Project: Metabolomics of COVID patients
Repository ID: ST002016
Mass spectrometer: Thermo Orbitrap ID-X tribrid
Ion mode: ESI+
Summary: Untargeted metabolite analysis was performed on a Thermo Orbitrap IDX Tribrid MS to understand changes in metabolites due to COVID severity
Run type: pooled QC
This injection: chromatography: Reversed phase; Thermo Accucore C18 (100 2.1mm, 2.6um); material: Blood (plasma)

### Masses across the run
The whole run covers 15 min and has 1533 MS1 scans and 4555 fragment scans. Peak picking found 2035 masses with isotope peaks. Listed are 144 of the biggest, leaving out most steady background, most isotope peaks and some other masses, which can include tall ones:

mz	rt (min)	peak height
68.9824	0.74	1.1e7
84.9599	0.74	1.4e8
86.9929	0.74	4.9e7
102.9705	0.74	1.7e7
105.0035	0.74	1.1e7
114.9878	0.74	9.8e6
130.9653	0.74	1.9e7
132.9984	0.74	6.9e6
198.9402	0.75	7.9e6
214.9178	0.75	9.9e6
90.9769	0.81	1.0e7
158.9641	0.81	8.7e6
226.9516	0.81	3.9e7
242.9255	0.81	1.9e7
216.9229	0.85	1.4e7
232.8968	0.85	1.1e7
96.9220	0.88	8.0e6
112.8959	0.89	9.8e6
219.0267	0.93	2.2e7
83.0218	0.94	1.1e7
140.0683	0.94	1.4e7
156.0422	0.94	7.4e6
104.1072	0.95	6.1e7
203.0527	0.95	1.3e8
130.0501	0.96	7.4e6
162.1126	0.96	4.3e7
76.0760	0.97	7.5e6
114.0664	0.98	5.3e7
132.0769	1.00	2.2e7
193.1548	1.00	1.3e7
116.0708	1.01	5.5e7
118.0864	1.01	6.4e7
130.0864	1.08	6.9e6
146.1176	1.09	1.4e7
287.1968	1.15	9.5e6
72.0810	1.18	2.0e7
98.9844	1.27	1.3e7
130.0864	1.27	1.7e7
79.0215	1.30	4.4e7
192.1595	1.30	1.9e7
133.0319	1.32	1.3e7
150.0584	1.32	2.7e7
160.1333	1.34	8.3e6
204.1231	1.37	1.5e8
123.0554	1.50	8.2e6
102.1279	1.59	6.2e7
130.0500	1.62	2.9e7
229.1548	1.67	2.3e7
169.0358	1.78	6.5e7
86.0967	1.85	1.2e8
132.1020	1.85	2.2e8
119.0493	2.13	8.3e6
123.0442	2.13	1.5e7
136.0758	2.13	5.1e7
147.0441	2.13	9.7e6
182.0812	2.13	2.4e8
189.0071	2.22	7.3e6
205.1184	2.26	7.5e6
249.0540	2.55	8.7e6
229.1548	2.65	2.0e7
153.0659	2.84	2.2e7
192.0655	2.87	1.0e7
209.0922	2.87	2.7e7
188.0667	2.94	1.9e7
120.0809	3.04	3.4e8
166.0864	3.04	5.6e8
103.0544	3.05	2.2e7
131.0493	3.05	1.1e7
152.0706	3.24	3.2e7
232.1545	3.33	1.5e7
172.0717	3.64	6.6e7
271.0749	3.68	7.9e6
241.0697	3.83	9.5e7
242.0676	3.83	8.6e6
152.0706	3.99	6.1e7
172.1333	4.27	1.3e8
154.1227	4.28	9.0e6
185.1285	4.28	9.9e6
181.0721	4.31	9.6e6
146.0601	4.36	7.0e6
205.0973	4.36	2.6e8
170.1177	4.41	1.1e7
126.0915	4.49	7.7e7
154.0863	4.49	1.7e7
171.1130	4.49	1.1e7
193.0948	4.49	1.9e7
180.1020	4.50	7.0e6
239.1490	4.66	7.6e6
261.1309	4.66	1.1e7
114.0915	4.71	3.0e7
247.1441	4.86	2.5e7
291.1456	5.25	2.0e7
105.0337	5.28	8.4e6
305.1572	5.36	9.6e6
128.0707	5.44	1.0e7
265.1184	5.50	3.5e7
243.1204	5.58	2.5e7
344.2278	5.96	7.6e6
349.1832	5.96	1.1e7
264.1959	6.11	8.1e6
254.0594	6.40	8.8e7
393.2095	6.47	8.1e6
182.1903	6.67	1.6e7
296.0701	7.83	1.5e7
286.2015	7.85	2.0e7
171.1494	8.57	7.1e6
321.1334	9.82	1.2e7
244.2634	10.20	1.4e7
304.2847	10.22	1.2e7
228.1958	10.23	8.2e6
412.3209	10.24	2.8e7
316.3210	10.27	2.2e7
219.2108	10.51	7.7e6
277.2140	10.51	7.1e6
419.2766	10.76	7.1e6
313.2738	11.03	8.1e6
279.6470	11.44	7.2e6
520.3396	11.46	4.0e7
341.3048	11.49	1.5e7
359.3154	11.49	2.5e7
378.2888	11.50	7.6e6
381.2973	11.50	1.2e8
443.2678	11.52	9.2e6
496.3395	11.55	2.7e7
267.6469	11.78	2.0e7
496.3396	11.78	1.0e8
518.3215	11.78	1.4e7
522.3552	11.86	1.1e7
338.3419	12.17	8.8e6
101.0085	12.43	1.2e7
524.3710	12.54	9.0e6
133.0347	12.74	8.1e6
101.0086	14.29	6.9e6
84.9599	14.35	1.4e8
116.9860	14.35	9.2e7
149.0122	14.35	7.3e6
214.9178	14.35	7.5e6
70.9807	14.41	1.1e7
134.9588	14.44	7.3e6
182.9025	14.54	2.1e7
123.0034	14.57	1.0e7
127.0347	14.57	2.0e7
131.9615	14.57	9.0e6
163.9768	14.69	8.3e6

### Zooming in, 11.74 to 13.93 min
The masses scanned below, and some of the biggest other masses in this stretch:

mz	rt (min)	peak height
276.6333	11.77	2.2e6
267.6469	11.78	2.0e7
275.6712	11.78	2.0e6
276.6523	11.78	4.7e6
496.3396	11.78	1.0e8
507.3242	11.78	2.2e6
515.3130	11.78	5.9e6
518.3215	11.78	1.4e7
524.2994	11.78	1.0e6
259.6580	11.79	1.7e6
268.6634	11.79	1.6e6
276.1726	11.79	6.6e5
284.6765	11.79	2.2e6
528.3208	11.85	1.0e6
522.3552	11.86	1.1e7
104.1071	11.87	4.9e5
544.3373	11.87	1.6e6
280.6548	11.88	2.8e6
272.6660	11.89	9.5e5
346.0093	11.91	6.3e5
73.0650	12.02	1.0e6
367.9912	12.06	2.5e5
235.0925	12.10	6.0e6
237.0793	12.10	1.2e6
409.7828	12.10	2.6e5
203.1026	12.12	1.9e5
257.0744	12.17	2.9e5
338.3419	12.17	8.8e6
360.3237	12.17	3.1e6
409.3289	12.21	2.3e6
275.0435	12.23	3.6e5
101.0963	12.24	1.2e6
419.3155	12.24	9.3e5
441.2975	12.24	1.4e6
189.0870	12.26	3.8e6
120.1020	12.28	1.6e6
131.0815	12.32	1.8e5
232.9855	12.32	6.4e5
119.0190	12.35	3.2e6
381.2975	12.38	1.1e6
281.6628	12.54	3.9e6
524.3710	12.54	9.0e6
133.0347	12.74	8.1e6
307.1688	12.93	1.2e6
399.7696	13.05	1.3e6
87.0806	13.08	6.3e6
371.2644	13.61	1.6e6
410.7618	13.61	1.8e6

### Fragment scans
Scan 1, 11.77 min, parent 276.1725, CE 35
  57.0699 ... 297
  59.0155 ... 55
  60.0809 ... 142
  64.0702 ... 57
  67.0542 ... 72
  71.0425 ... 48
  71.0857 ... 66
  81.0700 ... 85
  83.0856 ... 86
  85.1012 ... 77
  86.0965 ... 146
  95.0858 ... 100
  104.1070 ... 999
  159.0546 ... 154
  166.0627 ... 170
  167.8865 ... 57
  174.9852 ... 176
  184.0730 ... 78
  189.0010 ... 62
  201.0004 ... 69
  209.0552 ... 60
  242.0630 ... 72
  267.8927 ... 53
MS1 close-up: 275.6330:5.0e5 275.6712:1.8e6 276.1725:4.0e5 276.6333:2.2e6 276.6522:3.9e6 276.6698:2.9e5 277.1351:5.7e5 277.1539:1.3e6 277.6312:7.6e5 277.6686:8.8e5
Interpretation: Low-mass fragments fit 104.1070 C5H14NO+, 95.0858 C7H11+, 86.0965 C5H12N+, 85.1012 C6H13+, 83.0856 C6H11+, 81.0700 C6H9+, 71.0857 C5H11+, 67.0542 C5H7+, 60.0809 C3H10N+, 57.0699 C4H9+. Commonly read as 104.1070 (choline), though other structures fit. The spectrum may be mixed.

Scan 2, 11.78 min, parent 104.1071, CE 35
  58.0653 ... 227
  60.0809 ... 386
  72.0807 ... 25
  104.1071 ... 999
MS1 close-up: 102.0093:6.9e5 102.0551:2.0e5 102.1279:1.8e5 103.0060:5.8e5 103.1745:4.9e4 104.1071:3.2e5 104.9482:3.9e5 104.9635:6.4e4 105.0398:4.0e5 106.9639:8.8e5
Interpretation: Likely Choline, C[N+](C)(C)CCO (C5H14NO, [M]+). Confidence 0.75. Class: Organonitrogen compounds.
Peak assignments: 58.0653: C3H8N+ dimethyliminium; 60.0809: C3H10N+ protonated trimethylamine; 72.0807: C4H10N+ (CH4O lost); 104.1071: C5H14NO+ precursor
Chance of each structure for C5H14NO [M]+: 0.75 Choline, C[N+](C)(C)CCO; 0.25 not listed

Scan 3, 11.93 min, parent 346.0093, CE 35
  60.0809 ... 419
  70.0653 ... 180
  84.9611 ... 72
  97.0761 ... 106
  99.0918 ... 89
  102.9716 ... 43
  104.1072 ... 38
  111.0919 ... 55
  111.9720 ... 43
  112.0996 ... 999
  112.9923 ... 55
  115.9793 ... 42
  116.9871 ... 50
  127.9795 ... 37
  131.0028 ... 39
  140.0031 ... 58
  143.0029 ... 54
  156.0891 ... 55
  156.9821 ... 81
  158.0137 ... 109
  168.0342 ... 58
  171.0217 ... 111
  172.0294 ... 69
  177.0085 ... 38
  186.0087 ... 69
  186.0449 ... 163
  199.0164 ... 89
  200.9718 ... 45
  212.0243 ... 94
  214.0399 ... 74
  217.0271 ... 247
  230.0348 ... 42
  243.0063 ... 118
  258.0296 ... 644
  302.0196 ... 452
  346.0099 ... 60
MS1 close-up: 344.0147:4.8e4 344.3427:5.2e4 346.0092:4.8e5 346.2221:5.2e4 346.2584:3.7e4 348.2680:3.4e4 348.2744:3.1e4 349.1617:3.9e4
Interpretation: Reads as iron adduct ion (FeC10H14N2O8+). Confidence 0.83.

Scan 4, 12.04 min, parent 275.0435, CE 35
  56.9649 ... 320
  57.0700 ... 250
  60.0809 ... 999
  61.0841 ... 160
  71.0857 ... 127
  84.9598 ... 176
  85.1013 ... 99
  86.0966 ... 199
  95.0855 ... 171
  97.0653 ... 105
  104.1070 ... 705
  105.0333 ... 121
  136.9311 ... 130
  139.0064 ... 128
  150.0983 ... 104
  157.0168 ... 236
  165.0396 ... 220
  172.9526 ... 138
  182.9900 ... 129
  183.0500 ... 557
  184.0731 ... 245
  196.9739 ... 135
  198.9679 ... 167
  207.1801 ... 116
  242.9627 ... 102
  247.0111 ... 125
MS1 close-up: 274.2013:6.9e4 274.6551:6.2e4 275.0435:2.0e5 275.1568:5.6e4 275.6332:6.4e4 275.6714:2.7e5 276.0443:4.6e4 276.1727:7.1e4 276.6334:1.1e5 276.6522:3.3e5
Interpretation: Low-mass fragments fit 105.0333 C7H5O+, 97.0653 C6H9O+, 95.0855 C7H11+, 71.0857 C5H11+, 60.0809 C3H10N+, 57.0700 C4H9+. The spectrum may be mixed.

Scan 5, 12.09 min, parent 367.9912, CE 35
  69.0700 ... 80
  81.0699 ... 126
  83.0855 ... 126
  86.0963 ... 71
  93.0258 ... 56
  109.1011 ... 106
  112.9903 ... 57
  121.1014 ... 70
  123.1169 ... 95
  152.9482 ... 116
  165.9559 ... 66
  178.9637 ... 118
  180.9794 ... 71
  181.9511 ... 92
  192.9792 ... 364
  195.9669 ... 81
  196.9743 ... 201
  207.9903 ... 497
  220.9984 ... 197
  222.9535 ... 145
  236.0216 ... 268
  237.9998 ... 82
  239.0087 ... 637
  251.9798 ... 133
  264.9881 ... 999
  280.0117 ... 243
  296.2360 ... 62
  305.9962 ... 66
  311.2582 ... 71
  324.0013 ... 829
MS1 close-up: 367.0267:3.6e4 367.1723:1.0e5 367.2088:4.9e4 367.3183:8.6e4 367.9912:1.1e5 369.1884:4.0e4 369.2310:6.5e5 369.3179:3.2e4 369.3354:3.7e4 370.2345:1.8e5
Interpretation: Reads as iron adduct ion (FeC9H14NO11+). Confidence 0.84.

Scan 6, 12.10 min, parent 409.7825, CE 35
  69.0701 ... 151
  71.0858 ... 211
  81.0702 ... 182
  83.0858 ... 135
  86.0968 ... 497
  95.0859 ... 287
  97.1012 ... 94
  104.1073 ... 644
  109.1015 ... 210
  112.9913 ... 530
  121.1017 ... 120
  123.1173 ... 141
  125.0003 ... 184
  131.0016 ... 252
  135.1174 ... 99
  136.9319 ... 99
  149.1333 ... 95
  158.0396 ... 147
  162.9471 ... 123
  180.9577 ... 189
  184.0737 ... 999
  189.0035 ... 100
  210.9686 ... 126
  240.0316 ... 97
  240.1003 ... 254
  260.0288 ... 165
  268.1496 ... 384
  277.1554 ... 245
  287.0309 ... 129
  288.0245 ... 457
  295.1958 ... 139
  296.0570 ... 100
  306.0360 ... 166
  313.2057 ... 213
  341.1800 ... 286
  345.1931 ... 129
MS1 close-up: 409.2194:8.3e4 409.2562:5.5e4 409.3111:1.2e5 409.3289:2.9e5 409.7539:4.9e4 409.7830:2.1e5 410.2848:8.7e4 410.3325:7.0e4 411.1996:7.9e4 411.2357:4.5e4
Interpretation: Low-mass fragments fit 135.1174 C10H15+, 123.1173 C9H15+, 121.1017 C9H13+, 109.1015 C8H13+, 104.1073 C5H14NO+, 97.1012 C7H13+, 95.0859 C7H11+, 86.0968 C5H12N+, 83.0858 C6H11+, 81.0702 C6H9+, 71.0858 C5H11+, 69.0701 C5H9+. Commonly read as 104.1073 (choline), though other structures fit. The spectrum may be mixed.

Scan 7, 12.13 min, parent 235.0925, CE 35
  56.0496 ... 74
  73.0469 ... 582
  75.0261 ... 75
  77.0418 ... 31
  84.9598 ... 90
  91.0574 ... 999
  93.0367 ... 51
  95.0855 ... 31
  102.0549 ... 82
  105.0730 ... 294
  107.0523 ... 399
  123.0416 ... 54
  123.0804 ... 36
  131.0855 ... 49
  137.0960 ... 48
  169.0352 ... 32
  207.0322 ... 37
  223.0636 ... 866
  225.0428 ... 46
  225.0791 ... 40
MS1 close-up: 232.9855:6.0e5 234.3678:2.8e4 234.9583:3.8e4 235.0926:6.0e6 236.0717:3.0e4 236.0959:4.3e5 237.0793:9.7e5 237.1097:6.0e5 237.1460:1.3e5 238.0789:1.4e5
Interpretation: Likely metal adduct ion. Confidence 0.93.

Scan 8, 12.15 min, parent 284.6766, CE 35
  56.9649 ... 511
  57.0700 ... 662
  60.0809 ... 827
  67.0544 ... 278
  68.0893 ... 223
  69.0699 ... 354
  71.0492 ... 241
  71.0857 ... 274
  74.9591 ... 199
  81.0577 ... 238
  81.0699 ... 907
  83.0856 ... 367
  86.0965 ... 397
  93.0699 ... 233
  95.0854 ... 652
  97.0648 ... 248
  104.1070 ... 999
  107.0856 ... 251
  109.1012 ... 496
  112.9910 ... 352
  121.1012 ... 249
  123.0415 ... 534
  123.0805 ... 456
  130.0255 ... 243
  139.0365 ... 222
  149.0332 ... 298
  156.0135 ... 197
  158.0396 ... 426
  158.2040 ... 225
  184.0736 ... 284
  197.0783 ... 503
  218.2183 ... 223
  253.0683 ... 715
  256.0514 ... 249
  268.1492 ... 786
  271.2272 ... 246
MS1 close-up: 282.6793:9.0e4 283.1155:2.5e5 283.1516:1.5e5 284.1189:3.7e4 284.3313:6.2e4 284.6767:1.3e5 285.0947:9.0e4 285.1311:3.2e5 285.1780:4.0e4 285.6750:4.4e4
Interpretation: Low-mass fragments fit 83.0856 C6H11+, 81.0699 C6H9+, 71.0857 C5H11+, 71.0492 C4H7O+, 69.0699 C5H9+, 67.0544 C5H7+, 60.0809 C3H10N+, 57.0700 C4H9+. The spectrum may be mixed.

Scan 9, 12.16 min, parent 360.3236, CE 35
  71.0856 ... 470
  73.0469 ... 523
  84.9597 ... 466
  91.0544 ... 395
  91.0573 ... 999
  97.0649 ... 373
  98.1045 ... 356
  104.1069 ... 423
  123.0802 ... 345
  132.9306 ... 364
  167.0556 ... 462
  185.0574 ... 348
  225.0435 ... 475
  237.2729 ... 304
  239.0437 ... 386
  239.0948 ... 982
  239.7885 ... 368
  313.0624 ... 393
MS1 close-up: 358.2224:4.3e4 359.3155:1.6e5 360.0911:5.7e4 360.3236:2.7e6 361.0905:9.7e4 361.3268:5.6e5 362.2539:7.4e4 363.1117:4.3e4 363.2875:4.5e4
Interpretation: The ion is C22H43NNaO+. This ion alone may not settle the call. Much of the strong signal is not assigned to this ion.

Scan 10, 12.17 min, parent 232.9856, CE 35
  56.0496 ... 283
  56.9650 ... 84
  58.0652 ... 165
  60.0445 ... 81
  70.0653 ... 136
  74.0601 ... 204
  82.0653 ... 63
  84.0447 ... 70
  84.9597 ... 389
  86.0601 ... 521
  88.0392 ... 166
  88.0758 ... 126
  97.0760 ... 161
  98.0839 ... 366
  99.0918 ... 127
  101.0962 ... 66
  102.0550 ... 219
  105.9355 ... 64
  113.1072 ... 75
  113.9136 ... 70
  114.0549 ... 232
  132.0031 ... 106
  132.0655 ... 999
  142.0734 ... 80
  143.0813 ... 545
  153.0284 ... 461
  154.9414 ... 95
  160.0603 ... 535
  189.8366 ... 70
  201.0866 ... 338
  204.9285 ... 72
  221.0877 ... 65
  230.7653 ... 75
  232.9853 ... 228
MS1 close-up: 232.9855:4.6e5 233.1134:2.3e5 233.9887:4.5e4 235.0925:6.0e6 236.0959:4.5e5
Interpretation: Neutral losses: SO3 to 153.0284.

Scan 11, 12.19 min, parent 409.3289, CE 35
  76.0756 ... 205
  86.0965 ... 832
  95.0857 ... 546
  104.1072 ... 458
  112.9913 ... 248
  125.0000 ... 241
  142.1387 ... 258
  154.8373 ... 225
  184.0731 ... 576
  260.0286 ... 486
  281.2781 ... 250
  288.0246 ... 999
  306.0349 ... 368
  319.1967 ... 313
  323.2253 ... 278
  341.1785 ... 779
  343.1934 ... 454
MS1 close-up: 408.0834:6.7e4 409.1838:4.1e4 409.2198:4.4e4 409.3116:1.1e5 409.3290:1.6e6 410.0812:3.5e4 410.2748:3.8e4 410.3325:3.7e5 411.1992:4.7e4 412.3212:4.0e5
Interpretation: Low-mass fragments fit 104.1072 C5H14NO+, 95.0857 C7H11+, 86.0965 C5H12N+, 76.0756 C3H10NO+. Commonly read as 104.1072 (choline), though other structures fit.

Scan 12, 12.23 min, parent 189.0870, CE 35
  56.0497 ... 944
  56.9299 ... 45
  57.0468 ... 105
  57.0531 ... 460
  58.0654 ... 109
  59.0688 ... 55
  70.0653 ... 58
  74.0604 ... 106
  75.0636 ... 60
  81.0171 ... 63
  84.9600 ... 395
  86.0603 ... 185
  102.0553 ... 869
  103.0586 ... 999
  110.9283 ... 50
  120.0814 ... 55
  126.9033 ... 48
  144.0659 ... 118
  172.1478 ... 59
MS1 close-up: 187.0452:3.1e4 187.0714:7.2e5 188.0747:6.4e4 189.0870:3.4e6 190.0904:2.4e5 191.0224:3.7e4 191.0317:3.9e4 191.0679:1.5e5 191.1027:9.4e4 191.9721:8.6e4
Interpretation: Best ion formula, uncertain: C7H13N2O4+. Confidence 0.84. Class: Carboxylic acids and derivatives. This scan alone may not settle the call.
Peak assignments: 56.0497: C3H6N+; 58.0654: C3H8N+; 70.0653: C4H8N+; 74.0604: C3H8NO+; 86.0603: C4H8NO+; 102.0553: C4H8NO2+ (C3H5NO2 lost); 144.0659: C6H10NO3+ (CH3NO lost)

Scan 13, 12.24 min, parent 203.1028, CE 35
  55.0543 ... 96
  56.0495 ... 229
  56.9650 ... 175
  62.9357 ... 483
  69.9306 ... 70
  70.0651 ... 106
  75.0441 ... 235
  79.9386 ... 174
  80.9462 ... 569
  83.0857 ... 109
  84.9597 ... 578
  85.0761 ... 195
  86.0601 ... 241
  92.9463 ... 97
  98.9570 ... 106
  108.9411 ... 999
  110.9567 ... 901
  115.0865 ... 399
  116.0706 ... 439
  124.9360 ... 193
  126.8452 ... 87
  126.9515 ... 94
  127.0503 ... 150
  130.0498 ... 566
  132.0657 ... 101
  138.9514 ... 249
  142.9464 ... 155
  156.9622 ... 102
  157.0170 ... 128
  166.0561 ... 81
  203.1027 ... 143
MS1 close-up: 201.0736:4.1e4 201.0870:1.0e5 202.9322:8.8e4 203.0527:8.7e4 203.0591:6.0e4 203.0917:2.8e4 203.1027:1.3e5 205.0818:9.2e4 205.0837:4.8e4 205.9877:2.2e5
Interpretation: Low-mass fragments fit 132.0657 C5H10NO3+, 130.0498 C5H8NO3+, 127.0503 C5H7N2O2+, 116.0706 C5H10NO2+, 115.0865 C5H11N2O+, 86.0601 C4H8NO+, 85.0761 C4H9N2+, 83.0857 C6H11+, 75.0441 C3H7O2+, 70.0651 C4H8N+, 56.0495 C3H6N+, 55.0543 C4H7+. The spectrum may be mixed.

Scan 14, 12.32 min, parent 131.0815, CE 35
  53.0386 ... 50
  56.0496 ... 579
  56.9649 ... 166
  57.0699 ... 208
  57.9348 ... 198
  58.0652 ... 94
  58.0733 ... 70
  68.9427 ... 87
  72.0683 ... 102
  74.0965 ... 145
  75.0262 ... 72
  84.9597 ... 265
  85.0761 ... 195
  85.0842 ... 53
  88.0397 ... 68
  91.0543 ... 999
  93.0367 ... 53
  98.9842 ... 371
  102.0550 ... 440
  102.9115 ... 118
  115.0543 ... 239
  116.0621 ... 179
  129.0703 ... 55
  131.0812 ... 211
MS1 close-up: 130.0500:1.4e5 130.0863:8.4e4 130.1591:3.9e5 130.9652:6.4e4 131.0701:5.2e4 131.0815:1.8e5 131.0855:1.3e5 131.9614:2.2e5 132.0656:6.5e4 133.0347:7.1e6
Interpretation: Likely formula C5H10N2O2 ([M+H]+, ion C5H11N2O2+). Much of the strong signal is not assigned to this ion. The spectrum may be mixed.

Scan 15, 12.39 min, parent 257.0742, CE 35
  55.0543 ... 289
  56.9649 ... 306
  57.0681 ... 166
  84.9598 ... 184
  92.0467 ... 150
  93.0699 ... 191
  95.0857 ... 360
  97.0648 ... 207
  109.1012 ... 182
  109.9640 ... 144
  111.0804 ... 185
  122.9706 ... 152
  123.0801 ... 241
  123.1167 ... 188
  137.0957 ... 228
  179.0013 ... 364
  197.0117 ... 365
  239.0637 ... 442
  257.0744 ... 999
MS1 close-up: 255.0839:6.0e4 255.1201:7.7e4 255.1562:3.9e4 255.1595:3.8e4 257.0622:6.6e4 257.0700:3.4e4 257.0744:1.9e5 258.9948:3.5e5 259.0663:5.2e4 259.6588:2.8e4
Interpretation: Best ion formula, uncertain: C8H14N2NaO6+. This ion alone may not settle the call. Confidence 0.76.
Peak assignments: 55.0543: C4H7+; 92.0467: C4H7NNa+; 93.0699: C7H9+; 95.0857: C7H11+; 97.0648: C6H9O+; 111.0804: C7H11O+; 123.0801: C8H11O+; 239.0637: C8H12N2NaO5+ (H2O lost); 257.0744: C8H14N2NaO6+ precursor

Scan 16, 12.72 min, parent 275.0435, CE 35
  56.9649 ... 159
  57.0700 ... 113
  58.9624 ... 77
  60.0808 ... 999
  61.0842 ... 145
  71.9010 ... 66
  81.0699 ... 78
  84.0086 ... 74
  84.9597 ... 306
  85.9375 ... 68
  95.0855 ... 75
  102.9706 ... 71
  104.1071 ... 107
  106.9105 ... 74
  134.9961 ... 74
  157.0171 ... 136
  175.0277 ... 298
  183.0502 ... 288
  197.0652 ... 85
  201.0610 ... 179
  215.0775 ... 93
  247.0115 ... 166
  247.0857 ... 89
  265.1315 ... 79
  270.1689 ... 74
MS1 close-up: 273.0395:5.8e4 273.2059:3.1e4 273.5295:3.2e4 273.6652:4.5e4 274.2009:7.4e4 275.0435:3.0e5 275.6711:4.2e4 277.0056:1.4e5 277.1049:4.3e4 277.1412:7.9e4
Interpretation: Neutral losses: C2H4 to 247.0115. Low-mass fragments fit 95.0855 C7H11+, 84.0086 C3H2NO2+, 81.0699 C6H9+, 60.0808 C3H10N+, 57.0700 C4H9+.

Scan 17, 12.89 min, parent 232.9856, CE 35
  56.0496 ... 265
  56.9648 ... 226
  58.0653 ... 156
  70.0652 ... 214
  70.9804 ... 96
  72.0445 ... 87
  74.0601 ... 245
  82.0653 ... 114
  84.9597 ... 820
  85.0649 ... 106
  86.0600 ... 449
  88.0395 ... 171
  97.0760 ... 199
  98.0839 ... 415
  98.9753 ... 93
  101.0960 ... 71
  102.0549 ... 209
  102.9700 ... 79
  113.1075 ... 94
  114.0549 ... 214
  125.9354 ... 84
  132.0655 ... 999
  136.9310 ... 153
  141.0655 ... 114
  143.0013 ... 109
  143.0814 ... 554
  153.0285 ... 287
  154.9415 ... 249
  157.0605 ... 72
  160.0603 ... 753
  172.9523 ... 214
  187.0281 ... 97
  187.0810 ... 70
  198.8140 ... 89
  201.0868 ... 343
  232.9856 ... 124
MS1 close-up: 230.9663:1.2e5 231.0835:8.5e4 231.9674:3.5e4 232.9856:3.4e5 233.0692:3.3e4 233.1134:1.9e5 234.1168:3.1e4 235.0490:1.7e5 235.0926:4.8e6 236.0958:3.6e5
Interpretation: Neutral losses: SO3 to 153.0285.

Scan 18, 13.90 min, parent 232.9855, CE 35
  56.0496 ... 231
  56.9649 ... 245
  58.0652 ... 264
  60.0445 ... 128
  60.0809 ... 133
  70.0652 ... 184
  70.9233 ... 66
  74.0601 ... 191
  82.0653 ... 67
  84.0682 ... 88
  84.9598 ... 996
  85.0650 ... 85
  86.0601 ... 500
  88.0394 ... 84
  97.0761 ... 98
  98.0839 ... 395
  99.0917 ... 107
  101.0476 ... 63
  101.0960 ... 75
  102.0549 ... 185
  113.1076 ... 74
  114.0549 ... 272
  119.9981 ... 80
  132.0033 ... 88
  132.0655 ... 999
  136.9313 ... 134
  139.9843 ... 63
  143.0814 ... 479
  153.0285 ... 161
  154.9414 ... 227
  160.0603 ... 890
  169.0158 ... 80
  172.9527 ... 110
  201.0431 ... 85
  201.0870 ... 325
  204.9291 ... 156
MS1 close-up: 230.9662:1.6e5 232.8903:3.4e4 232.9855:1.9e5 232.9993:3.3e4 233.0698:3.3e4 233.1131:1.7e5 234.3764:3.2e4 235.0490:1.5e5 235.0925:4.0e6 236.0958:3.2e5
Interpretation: No confident match or formula. The spectrum may be mixed.

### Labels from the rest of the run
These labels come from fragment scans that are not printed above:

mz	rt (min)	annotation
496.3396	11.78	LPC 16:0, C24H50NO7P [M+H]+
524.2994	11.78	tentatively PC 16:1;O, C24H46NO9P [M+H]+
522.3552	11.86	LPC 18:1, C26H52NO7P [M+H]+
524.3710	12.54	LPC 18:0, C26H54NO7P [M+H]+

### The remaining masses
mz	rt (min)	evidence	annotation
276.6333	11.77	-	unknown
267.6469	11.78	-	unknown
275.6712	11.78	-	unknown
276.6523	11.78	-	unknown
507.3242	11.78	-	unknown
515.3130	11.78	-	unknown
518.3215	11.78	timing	probably [M+Na]+ of the molecule that gives 496.3396 (LPC 16:0)
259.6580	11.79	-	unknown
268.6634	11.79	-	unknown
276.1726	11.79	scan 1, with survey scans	probably an isotope peak of 275.6712
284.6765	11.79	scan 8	unknown
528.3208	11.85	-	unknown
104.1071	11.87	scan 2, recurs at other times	likely Choline, C5H14NO [M]+ (perhaps background, or a peak's tail)
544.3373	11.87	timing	probably [M+Na]+ of the molecule that gives 522.3552 (LPC 18:1)
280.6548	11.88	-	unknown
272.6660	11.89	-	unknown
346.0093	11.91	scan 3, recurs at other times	probably an iron adduct ion (perhaps background, or a peak's tail)
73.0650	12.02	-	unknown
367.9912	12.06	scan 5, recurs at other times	probably an iron adduct ion (perhaps background, or a peak's tail)
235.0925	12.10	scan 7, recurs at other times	probably a metal adduct ion (perhaps background, or a peak's tail)
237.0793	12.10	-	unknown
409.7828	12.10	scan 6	unknown
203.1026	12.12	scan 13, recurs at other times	unknown (perhaps background, or a peak's tail)
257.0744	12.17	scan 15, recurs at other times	tentatively C8H14N2NaO6+ (perhaps background, or a peak's tail)
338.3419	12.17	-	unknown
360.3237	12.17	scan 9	probably C22H43NNaO+ (the spectrum may be mixed)
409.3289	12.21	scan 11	unknown
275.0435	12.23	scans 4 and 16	unknown
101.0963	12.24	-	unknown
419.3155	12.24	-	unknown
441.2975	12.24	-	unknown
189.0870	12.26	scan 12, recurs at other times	tentatively C7H13N2O4+ (perhaps background, or a peak's tail)
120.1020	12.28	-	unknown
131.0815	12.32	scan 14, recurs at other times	probably C5H10N2O2 [M+H]+ (the spectrum may be mixed) (perhaps background, or a peak's tail)
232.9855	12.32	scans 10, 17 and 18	unknown
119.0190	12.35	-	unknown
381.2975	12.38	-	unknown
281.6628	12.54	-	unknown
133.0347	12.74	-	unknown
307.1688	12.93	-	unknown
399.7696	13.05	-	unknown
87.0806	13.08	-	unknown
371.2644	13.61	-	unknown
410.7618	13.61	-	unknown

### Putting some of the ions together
- At 11.78 min, 2 masses probably come from one molecule, LPC 16:0 (C24H50NO7P): 496.3396 [M+H]+ and 518.3215 [M+Na]+.
- At 11.86 min, 2 masses probably come from one molecule, LPC 18:1 (C26H52NO7P): 522.3552 [M+H]+ and 544.3373 [M+Na]+.